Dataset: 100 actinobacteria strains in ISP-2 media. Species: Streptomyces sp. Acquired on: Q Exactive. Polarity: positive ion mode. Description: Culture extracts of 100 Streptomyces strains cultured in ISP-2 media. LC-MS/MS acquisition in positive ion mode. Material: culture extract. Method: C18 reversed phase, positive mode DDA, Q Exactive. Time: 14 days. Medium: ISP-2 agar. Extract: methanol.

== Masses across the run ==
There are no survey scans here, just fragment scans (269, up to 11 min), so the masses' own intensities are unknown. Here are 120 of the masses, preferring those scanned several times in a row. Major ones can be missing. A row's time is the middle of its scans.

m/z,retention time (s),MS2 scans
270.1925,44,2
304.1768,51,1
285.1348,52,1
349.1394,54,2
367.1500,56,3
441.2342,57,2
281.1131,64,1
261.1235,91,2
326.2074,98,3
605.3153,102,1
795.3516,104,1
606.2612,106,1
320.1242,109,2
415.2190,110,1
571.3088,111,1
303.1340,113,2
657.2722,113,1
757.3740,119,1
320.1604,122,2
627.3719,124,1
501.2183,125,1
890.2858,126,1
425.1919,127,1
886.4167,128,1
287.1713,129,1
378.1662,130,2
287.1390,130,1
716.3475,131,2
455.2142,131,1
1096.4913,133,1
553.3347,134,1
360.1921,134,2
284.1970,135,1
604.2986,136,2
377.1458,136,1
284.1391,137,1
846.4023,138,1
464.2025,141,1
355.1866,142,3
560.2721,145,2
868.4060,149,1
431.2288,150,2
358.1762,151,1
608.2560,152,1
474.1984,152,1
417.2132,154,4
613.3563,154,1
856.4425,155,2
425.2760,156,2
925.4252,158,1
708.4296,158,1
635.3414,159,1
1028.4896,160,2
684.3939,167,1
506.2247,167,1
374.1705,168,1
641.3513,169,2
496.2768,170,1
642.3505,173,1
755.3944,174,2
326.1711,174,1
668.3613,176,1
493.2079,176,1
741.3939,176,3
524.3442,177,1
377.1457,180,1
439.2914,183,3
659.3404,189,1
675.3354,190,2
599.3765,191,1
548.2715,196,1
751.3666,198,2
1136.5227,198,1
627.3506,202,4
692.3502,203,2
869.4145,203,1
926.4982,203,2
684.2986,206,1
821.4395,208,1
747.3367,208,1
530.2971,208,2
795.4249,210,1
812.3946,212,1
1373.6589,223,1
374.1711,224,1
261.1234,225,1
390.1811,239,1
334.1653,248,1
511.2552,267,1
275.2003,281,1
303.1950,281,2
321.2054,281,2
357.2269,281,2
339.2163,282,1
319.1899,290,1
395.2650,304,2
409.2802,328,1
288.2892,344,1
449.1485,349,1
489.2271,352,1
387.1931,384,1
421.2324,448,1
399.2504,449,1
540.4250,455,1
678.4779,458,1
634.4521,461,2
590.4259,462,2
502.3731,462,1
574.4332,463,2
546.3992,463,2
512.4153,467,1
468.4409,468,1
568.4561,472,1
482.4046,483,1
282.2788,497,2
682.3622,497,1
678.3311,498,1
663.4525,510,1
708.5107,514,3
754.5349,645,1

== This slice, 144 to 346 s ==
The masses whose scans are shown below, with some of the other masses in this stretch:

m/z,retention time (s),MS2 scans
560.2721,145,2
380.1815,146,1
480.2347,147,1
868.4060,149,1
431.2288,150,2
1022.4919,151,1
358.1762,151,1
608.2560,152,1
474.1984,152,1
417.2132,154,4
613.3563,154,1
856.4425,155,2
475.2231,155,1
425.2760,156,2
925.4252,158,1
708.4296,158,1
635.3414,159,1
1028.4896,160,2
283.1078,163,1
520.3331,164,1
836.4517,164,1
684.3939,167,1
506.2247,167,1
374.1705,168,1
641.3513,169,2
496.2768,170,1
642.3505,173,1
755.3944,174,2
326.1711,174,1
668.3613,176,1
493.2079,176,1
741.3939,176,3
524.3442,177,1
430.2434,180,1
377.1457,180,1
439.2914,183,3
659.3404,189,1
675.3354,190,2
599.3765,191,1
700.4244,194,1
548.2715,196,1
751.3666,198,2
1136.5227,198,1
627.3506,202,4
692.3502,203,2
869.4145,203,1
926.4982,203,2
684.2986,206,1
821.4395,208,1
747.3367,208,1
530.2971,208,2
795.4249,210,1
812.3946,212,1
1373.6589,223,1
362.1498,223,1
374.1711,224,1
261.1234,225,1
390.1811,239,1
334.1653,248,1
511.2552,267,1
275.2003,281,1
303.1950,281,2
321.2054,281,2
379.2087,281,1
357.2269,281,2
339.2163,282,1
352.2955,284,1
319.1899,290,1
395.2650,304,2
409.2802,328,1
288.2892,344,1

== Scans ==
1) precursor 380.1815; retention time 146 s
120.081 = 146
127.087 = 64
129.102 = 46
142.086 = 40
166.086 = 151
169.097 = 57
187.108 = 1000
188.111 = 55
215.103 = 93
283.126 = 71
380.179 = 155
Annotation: [M+H]+ of C18H25N3O6; probably Asp-Val-Phe, CC(C)C(NC(=O)C(N)CC(=O)O)C(=O)NC(Cc1ccccc1)C(=O)O or a near isomer. Estimated probability 0.70. Class: Polypeptides.
Assigned peaks:
380.179 C18H26N3O6+ precursor
215.103 C9H15N2O4+
187.108 C8H15N2O3+
169.097 C8H13N2O2+
166.086 C9H12NO2+
129.102 C6H13N2O+
127.087 C6H11N2O+
120.081 C8H10N+

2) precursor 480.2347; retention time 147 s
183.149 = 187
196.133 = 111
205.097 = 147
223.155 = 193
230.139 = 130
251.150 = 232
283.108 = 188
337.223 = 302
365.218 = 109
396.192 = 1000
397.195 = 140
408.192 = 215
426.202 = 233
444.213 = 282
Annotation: Losses from the precursor: 2 H2O to 444.213, 3 H2O to 426.202. Ranked ion formulas (unconfirmed): C23H34N3O8+ 0.49.

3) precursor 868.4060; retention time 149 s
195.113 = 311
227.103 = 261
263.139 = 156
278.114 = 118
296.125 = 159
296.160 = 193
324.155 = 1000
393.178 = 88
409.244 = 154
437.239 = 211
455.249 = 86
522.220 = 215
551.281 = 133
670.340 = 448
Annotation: Tentative composition C37H58N9O15+. This scan alone may not settle the call. Estimated probability 0.77.
Assigned peaks:
263.139 C14H19N2O3+
195.113 C10H15N2O2+

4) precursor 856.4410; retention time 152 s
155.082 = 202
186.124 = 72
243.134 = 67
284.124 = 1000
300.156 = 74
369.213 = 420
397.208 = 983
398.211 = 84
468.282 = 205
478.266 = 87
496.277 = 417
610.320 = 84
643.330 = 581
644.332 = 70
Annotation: C37H62N9O14+; most likely C37H61N9O14 as [M+H]+. No structure assigned. Estimated probability 0.83.
Assigned peaks:
186.124 C8H16N3O2+
155.082 C7H11N2O2+
Candidates for C37H61N9O14 [M+H]+, with the chance of each:
CCC(C)C(NC(=O)C(CCC(=O)O)NC(=O)CNC(=O)C1CCCN1C(=O)C(NC(=O)C(N)CC(N)=O)C(C)C)C(=O)NC(C(=O)NC(CCC(=O)O)C(=O)O)C(C)C (in silico): 0.07
CC(C)CC(NC(=O)C(CCC(=O)O)NC(=O)CNC(=O)C1CCCN1C(=O)C(NC(=O)C(N)CC(N)=O)C(C)C)C(=O)NC(C(=O)NC(CCC(=O)O)C(=O)O)C(C)C (in silico): 0.04
none of these: 0.89

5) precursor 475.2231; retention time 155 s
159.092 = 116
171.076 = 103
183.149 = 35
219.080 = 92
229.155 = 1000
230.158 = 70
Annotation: Tentative composition C20H35N4O7S+. Estimated probability 0.80.
Assigned peaks:
229.155 C11H21N2O3+
171.076 C7H11N2O3+
159.092 C10H11N2+

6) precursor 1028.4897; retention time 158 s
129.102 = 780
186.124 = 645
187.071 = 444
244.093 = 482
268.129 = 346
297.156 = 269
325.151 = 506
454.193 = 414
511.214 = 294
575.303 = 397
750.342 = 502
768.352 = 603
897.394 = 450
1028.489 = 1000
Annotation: No annotation.

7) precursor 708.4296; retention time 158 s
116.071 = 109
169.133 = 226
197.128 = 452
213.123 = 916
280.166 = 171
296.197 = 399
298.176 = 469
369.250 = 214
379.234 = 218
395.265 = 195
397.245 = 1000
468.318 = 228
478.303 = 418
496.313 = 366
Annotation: [M+H]+ of C34H57N7O9; probably CC(C)C(NC(=O)C(NC(=O)C1CCCN1C(=O)C(N)C(C)O)C(C)C)C(=O)NC(C(=O)N1CCCC1C(=O)N1CCCC1C(=O)O)C(C)C or a near isomer. Estimated probability 0.80.
Assigned peaks:
496.313 C24H42N5O6+
296.197 C15H26N3O3+
280.166 C14H22N3O3+
213.123 C10H17N2O3+
197.128 C10H17N2O2+
169.133 C9H17N2O+
116.071 C5H10NO2+

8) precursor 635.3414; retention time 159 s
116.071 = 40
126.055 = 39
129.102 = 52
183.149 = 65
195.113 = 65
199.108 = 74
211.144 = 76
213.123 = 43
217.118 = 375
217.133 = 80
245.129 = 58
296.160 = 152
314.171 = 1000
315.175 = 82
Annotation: C30H47N6O9+; most likely C30H46N6O9 as [M+H]+. No structure assigned. Estimated probability 0.73.
Assigned peaks:
314.171 C14H24N3O5+
296.160 C14H22N3O4+
245.129 C14H17N2O2+
217.133 C13H17N2O+
217.118 C9H17N2O4+
213.123 C10H17N2O3+
211.144 C11H19N2O2+
199.108 C9H15N2O3+
195.113 C10H15N2O2+
183.149 C10H19N2O+
129.102 C6H13N2O+
Candidates for C30H46N6O9 [M+H]+, with the chance of each:
CC(C)CC(NC(=O)C1CCCN1C(=O)C1CCC(=O)N1)C(=O)N1CCCC1C(=O)N1CCCC1C(=O)NC(C(=O)O)C(C)O (in silico): 0.10
CCC(C)C(NC(=O)C1CCCN1C(=O)C1CCC(=O)N1)C(=O)N1CCCC1C(=O)N1CCCC1C(=O)NC(C(=O)O)C(C)O (in silico): 0.03
none of these: 0.87

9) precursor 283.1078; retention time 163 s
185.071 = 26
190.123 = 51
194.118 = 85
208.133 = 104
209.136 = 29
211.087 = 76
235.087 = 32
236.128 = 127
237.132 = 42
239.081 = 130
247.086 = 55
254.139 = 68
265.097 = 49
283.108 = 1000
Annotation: C16H15N2O3+; most likely C16H14N2O3 as [M+H]+. No structure assigned.

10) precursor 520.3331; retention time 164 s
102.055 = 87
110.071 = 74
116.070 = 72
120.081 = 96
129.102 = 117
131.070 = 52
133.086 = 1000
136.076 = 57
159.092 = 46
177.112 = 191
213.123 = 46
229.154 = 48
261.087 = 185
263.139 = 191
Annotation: Tentatively undecaethylene glycol, OCCOCCOCCOCCOCCOCCOCCOCCOCCOCCOCCO (C22H46O12, [M+NH4]+). Estimated probability 0.52.
Assigned peaks:
177.112 C8H17O4+
133.086 C6H13O3+
131.070 C6H11O3+
Candidates for C22H46O12 [M+NH4]+, with the chance of each:
undecaethylene glycol, OCCOCCOCCOCCOCCOCCOCCOCCOCCOCCOCCO: 0.52
none of these: 0.48

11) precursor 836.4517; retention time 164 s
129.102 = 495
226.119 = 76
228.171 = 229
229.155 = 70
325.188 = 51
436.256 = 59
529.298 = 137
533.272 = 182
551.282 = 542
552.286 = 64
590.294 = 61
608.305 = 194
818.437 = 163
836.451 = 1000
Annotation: Small ions: 129.102 C6H13N2O+.

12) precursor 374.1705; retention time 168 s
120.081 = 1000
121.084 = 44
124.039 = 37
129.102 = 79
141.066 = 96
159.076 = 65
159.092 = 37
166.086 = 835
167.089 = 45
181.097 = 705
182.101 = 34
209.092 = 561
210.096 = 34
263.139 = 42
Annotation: C19H24N3O5+; most likely C19H23N3O5 as [M+H]+. No structure assigned. Estimated probability 0.76.
Assigned peaks:
263.139 C14H19N2O3+
209.092 C10H13N2O3+
181.097 C9H13N2O2+
166.086 C9H12NO2+
159.076 C6H11N2O3+
141.066 C6H9N2O2+
129.102 C6H13N2O+
120.081 C8H10N+
Candidates for C19H23N3O5 [M+H]+, with the chance of each:
O=C1CCC(C(=O)N2CCCC2C(=O)NC(Cc2ccccc2)C(=O)O)N1 (in silico): 0.12
O=C1CCC(C(=O)NC(Cc2ccccc2)C(=O)N2CCCC2C(=O)O)N1: 0.05
none of these: 0.83

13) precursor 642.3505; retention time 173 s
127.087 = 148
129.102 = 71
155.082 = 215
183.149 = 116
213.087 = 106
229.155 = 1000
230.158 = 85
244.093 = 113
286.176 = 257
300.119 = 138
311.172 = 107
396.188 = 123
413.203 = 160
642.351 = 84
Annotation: Tentative composition C29H49N6O10+. What was isolated is the M+1 isotope of that ion. Estimated probability 0.54.

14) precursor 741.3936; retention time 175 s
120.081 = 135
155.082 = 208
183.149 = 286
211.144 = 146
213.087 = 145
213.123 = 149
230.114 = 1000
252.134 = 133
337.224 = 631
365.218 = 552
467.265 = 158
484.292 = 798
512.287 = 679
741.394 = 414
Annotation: Tentatively CCC(C)C(NC(=O)C1CCCN1C(=O)CNC(=O)C1CCCN1C(=O)C(N)Cc1ccccc1)C(=O)N1CCCC1C(=O)NC(CC(N)=O)C(=O)O or a related isomer (C36H52N8O9, [M+H]+). Estimated probability 0.54.
Assigned peaks:
741.394 C36H53N8O9+ precursor
252.134 C12H18N3O3+
230.114 C9H16N3O4+
213.123 C10H17N2O3+
213.087 C9H13N2O4+
211.144 C11H19N2O2+
183.149 C10H19N2O+
155.082 C7H11N2O2+
120.081 C8H10N+

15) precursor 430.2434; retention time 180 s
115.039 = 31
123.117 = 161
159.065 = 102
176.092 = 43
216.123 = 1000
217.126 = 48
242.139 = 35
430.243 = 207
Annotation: Likely COC(=O)CCC(=O)OCCN1C(C)(C)CC(OC(=O)CCC(=O)OC)CC1(C)C (C21H35NO8, [M+H]+). Estimated probability 0.77. Class: Carboxylic acids and derivatives.
Assigned peaks:
430.243 C21H36NO8+ precursor
216.123 C10H18NO4+
176.092 C7H14NO4+
159.065 C7H11O4+ from *CCOC(=O)CCC(=O)OC
123.117 C9H15+
Candidates for C21H35NO8 [M+H]+, with the chance of each:
COC(=O)CCC(=O)OCCN1C(C)(C)CC(OC(=O)CCC(=O)OC)CC1(C)C: 0.77
none of these: 0.23

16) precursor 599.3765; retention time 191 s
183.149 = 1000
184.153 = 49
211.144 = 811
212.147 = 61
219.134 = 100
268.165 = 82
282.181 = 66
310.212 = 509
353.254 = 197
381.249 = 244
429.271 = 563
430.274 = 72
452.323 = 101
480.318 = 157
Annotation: C28H51N6O8+; most likely C28H50N6O8 as [M+H]+. No structure assigned. Estimated probability 1.00.
Assigned peaks:
480.318 C24H42N5O5+
429.271 C20H37N4O6+
310.212 C16H28N3O3+
282.181 C14H24N3O3+
268.165 C13H22N3O3+
219.134 C9H19N2O4+
211.144 C11H19N2O2+
183.149 C10H19N2O+

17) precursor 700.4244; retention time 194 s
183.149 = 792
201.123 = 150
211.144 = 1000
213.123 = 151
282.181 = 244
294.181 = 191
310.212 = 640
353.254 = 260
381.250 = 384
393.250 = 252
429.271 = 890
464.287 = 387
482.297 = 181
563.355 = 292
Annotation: C32H58N7O10+; most likely C32H57N7O10 as [M+H]+. No structure assigned. Estimated probability 0.99.
Assigned peaks:
310.212 C16H28N3O3+
294.181 C15H24N3O3+
282.181 C14H24N3O3+
213.123 C10H17N2O3+
211.144 C11H19N2O2+
201.123 C9H17N2O3+
183.149 C10H19N2O+

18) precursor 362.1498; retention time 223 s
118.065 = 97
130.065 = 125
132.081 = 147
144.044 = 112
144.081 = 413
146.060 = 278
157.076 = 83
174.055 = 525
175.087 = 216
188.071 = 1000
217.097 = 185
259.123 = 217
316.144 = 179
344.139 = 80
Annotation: C21H20N3O3+; most likely C21H19N3O3 as [M+H]+. No structure assigned. Estimated probability 1.00.
Assigned peaks:
344.139 C21H18N3O2+ (H2O lost)
316.144 C20H18N3O+ (CH2O2 lost)
259.123 C18H15N2+
217.097 C12H13N2O2+
188.071 C11H10NO2+
175.087 C10H11N2O+
174.055 C10H8NO2+
157.076 C10H9N2+
146.060 C9H8NO+
144.081 C10H10N+
144.044 C9H6NO+
132.081 C9H10N+
130.065 C9H8N+
118.065 C8H8N+
Candidates for C21H19N3O3 [M+H]+, with the chance of each:
Indole-3-acetyl-L-tryptophan, O=C(Cc1c[nH]c2ccccc12)NC(Cc1c[nH]c2ccccc12)C(=O)O: 0.17
O=C(CNC(Cc1c[nH]c2ccccc12)C(=O)O)c1c[nH]c2ccccc12 (in silico): 0.06
none of these: 0.77

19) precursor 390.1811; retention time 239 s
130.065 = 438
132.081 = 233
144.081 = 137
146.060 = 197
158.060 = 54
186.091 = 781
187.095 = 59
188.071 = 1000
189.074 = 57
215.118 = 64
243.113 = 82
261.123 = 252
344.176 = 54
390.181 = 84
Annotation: C23H24N3O3+; most likely C23H23N3O3 as [M+H]+. No structure assigned. Estimated probability 0.99.
Assigned peaks:
390.181 C23H24N3O3+ precursor
344.176 C22H22N3O+ (CH2O2 lost)
261.123 C14H17N2O3+
243.113 C14H15N2O2+
215.118 C13H15N2O+
188.071 C11H10NO2+
186.091 C12H12NO+
158.060 C10H8NO+
146.060 C9H8NO+
144.081 C10H10N+
132.081 C9H10N+
130.065 C9H8N+
Candidates for C23H23N3O3 [M+H]+, with the chance of each:
O=C(CCCc1c[nH]c2ccccc12)NC(Cc1c[nH]c2ccccc12)C(=O)O: 0.11
none of these: 0.89

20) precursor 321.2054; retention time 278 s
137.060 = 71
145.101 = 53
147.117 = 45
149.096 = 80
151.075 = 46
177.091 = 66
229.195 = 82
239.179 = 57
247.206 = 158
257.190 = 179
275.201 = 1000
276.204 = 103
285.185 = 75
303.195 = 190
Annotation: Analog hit: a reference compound | CC(C(=O)O)=C1CCC2(C)CCC(=O)C(C)C2C1=O | [M+H]+ | delta +56.0626 | +C4H8. That gives C19H28O4 ([M+H]+). Treat the relationship as a lead only.
Assigned peaks:
303.195 C19H27O3+ (H2O lost)
285.185 C19H25O2+ (2 H2O lost)
275.201 C18H27O2+ (CH2O2 lost)
257.190 C18H25O+ (CH2O2 + H2O lost)
247.206 C17H27O+ (C2H2O3 lost)
239.179 C18H23+
229.195 C17H25+ (C2H4O4 lost)
177.091 C11H13O2+
151.075 C9H11O2+
149.096 C10H13O+
147.117 C11H15+
145.101 C11H13+

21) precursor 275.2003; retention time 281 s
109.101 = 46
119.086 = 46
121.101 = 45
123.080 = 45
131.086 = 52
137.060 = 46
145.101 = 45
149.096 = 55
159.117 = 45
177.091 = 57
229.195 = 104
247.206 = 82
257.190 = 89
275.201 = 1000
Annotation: Composition C18H27O2+; not identified further. Estimated probability 1.00.
Assigned peaks:
275.201 C18H27O2+ precursor
257.190 C18H25O+ (H2O lost)
247.206 C17H27O+ (CO lost)
229.195 C17H25+ (CH2O2 lost)
177.091 C11H13O2+ (C7H14 lost)
159.117 C12H15+
149.096 C10H13O+
145.101 C11H13+
137.060 C8H9O2+
131.086 C10H11+
123.080 C8H11O+
121.101 C9H13+
119.086 C9H11+
109.101 C8H13+

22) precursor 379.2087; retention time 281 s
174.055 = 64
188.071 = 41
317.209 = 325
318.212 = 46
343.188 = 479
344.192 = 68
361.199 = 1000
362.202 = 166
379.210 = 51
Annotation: C19H32NaO6+; most likely C19H32O6 as [M+Na]+. No structure assigned. Another ion of the same compound would help confirm this. Estimated probability 0.90.
Assigned peaks:
379.210 C19H32NaO6+ precursor
361.199 C19H30NaO5+ (H2O lost)
317.209 C18H30NaO3+ (CH2O3 lost)

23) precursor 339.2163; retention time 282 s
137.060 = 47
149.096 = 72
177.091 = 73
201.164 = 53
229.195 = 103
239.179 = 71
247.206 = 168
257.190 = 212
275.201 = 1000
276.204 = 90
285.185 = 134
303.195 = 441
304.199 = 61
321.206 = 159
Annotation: C19H31O5+; most likely C19H30O5 as [M+H]+. No structure assigned. Estimated probability 0.97.
Assigned peaks:
321.206 C19H29O4+ (H2O lost)
303.195 C19H27O3+ (2 H2O lost)
285.185 C19H25O2+ (3 H2O lost)
275.201 C18H27O2+ (CH2O2 + H2O lost)
257.190 C18H25O+
247.206 C17H27O+ (C2H4O4 lost)
239.179 C18H23+
229.195 C17H25+
201.164 C15H21+
177.091 C11H13O2+
149.096 C10H13O+
137.060 C8H9O2+

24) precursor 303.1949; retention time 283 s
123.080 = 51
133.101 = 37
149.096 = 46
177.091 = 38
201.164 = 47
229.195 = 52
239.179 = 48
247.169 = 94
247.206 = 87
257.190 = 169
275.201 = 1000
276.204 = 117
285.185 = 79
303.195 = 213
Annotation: Appears at about the same time as scan 20, and the two masses fit one molecule, C19H28O4, as [M+H]+ there and [M+H-H2O]+ here. The ion is then C19H27O3+.
Assigned peaks:
303.195 C19H27O3+ precursor
285.185 C19H25O2+ (H2O lost)
275.201 C18H27O2+ (CO lost)
257.190 C18H25O+ (CH2O2 lost)
247.206 C17H27O+ (C2O2 lost)
247.169 C16H23O2+ (C3H4O lost)
239.179 C18H23+ (CH2O2 + H2O lost)
229.195 C17H25+ (C2H2O3 lost)
201.164 C15H21+
149.096 C10H13O+
123.080 C8H11O+

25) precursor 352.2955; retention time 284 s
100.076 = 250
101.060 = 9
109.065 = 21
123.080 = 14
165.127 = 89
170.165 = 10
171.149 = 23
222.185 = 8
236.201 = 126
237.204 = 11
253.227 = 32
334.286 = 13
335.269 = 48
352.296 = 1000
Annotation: C20H38N3O2+; most likely C20H37N3O2 as [M+H]+. No structure assigned. Estimated probability 0.90.
Assigned peaks:
352.296 C20H38N3O2+ precursor
335.269 C20H35N2O2+ (NH3 lost)
334.286 C20H36N3O+ (H2O lost)
253.227 C15H29N2O+ (C5H9NO lost)
236.201 C15H26NO+
171.149 C9H19N2O+
165.127 C11H17O+
123.080 C8H11O+
109.065 C7H9O+
100.076 C5H10NO+

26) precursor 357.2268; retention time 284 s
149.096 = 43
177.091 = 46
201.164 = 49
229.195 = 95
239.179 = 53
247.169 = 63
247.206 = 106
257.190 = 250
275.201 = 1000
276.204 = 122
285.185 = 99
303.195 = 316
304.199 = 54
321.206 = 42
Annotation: Comes out with scan 22, and together they fit one molecule, C19H32O6, as [M+Na]+ there and [M+H]+ here. That would make the ion C19H33O6+.
Assigned peaks:
321.206 C19H29O4+ (2 H2O lost)
303.195 C19H27O3+ (3 H2O lost)
285.185 C19H25O2+
275.201 C18H27O2+
257.190 C18H25O+
247.206 C17H27O+
247.169 C16H23O2+
239.179 C18H23+
229.195 C17H25+
177.091 C11H13O2+
149.096 C10H13O+

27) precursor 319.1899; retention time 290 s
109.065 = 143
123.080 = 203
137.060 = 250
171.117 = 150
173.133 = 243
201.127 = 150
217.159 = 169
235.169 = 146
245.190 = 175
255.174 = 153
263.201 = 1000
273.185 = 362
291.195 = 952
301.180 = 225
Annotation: Composition C19H27O4+; not identified further. Estimated probability 1.00.
Assigned peaks:
301.180 C19H25O3+ (H2O lost)
291.195 C18H27O3+ (CO lost)
273.185 C18H25O2+ (CH2O2 lost)
263.201 C17H27O2+ (C2O2 lost)
255.174 C18H23O+ (CH2O2 + H2O lost)
245.190 C17H25O+ (C2H2O3 lost)
235.169 C15H23O2+ (C4H4O2 lost)
217.159 C15H21O+
201.127 C14H17O+
173.133 C13H17+
171.117 C13H15+
137.060 C8H9O2+
123.080 C8H11O+
109.065 C7H9O+

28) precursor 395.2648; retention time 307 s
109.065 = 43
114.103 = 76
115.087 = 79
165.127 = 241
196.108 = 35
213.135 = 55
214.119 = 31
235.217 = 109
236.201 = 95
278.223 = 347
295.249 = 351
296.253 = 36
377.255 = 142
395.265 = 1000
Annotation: C20H35N4O4+; most likely C20H34N4O4 as [M+H]+. No structure assigned. Estimated probability 0.97.
Assigned peaks:
395.265 C20H35N4O4+ precursor
377.255 C20H33N4O3+ (H2O lost)
295.249 C16H31N4O+
278.223 C16H28N3O+
236.201 C15H26NO+
235.217 C15H27N2+
214.119 C9H16N3O3+
213.135 C9H17N4O2+
196.108 C9H14N3O2+
165.127 C11H17O+
115.087 C5H11N2O+
114.103 C5H12N3+
109.065 C7H9O+

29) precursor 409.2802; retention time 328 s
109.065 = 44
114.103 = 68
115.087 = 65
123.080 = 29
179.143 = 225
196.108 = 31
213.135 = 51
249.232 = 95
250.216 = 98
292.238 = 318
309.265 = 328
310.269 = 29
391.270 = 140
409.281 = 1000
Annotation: C21H37N4O4+; most likely C21H36N4O4 as [M+H]+. No structure assigned. Estimated probability 0.96.
Assigned peaks:
409.281 C21H37N4O4+ precursor
391.270 C21H35N4O3+ (H2O lost)
309.265 C17H33N4O+
292.238 C17H30N3O+
250.216 C16H28NO+
249.232 C16H29N2+
213.135 C9H17N4O2+
196.108 C9H14N3O2+
179.143 C12H19O+
123.080 C8H11O+
115.087 C5H11N2O+
114.103 C5H12N3+
109.065 C7H9O+

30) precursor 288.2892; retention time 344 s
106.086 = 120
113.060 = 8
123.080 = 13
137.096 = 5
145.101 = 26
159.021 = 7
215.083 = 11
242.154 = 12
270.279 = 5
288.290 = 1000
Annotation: Composition C17H38NO2+; not identified further. Estimated probability 0.98.
Assigned peaks:
288.290 C17H38NO2+ precursor
270.279 C17H36NO+ (H2O lost)

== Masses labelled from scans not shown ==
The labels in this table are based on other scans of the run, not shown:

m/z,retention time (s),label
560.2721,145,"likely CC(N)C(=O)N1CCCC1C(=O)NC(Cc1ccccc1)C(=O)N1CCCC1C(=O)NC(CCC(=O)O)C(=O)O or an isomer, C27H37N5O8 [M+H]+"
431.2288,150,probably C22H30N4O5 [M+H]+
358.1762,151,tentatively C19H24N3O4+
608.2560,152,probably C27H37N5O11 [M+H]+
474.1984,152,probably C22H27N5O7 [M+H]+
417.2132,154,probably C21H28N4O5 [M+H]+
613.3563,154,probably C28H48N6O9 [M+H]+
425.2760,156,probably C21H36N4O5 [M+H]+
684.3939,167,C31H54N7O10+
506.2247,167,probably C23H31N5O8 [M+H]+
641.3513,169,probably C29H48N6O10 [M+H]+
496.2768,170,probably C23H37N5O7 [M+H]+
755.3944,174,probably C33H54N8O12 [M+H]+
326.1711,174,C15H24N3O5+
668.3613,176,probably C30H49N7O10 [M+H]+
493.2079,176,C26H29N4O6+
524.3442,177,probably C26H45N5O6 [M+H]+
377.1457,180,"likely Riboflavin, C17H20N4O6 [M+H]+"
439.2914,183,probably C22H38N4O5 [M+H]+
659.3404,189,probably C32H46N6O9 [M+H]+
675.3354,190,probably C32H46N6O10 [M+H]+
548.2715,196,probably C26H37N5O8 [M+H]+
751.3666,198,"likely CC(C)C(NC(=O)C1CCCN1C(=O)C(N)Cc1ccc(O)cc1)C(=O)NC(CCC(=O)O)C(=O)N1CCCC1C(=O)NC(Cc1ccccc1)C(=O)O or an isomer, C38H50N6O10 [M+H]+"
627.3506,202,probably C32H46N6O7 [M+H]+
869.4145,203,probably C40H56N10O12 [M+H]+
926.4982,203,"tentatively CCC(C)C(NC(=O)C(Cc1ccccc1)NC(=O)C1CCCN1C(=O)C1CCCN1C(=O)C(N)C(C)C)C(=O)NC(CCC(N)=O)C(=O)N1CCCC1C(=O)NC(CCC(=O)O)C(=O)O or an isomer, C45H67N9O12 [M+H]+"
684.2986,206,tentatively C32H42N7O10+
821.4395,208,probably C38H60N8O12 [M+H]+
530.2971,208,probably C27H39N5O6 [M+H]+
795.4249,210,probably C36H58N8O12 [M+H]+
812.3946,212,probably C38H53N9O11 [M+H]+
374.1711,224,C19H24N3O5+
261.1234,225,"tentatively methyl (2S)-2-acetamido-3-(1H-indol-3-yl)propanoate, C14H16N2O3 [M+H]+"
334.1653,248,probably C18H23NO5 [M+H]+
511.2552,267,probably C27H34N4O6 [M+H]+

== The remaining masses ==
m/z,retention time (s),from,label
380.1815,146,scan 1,"likely Asp-Val-Phe or an isomer, C18H25N3O6 [M+H]+"
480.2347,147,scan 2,unknown
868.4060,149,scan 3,tentatively C37H58N9O15+
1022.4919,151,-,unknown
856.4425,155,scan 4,probably C37H61N9O14 [M+H]+
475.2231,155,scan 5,tentatively C20H35N4O7S+
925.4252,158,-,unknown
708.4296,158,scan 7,"likely CC(C)C(NC(=O)C(NC(=O)C1CCCN1C(=O)C(N)C(C)O)C(C)C)C(=O)NC(C(=O)N1CCCC1C(=O)N1CCCC1C(=O)O)C(C)C or an isomer, C34H57N7O9 [M+H]+"
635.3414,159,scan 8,probably C30H46N6O9 [M+H]+
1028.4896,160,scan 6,unknown
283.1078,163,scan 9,probably C16H14N2O3 [M+H]+
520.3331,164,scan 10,"tentatively undecaethylene glycol, C22H46O12 [M+NH4]+, usually a lab contaminant"
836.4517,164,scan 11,unknown
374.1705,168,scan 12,probably C19H23N3O5 [M+H]+
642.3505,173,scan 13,perhaps an isotope peak of C29H49N6O10+
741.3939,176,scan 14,"tentatively CCC(C)C(NC(=O)C1CCCN1C(=O)CNC(=O)C1CCCN1C(=O)C(N)Cc1ccccc1)C(=O)N1CCCC1C(=O)NC(CC(N)=O)C(=O)O or an isomer, C36H52N8O9 [M+H]+"
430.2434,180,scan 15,"likely COC(=O)CCC(=O)OCCN1C(C)(C)CC(OC(=O)CCC(=O)OC)CC1(C)C, C21H35NO8 [M+H]+, usually a lab contaminant"
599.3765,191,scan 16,probably C28H50N6O8 [M+H]+
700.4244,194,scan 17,probably C32H57N7O10 [M+H]+
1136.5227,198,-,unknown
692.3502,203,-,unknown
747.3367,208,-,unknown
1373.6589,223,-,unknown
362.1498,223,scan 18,probably C21H19N3O3 [M+H]+
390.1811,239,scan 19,probably C23H23N3O3 [M+H]+
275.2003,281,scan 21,C18H27O2+
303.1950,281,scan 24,C19H27O3+
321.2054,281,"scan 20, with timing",probably [M+H-2H2O]+ of the molecule that gives 357.2269 (C19H32O6)
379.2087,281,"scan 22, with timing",probably [M+Na]+ of the molecule that gives 357.2269 (C19H32O6)
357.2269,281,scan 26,probably C19H32O6 [M+H]+
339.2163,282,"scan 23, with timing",probably [M+H-H2O]+ of the molecule that gives 357.2269 (C19H32O6)
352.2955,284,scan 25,probably C20H37N3O2 [M+H]+
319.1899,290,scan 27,C19H27O4+
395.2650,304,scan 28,probably C20H34N4O4 [M+H]+
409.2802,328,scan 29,probably C21H36N4O4 [M+H]+
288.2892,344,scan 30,C17H38NO2+

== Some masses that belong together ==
- At 281 s, 4 masses probably come from one molecule, C19H32O6: 357.2269 [M+H]+, 379.2087 [M+Na]+, 339.2163 [M+H-H2O]+ and 321.2054 [M+H-2H2O]+.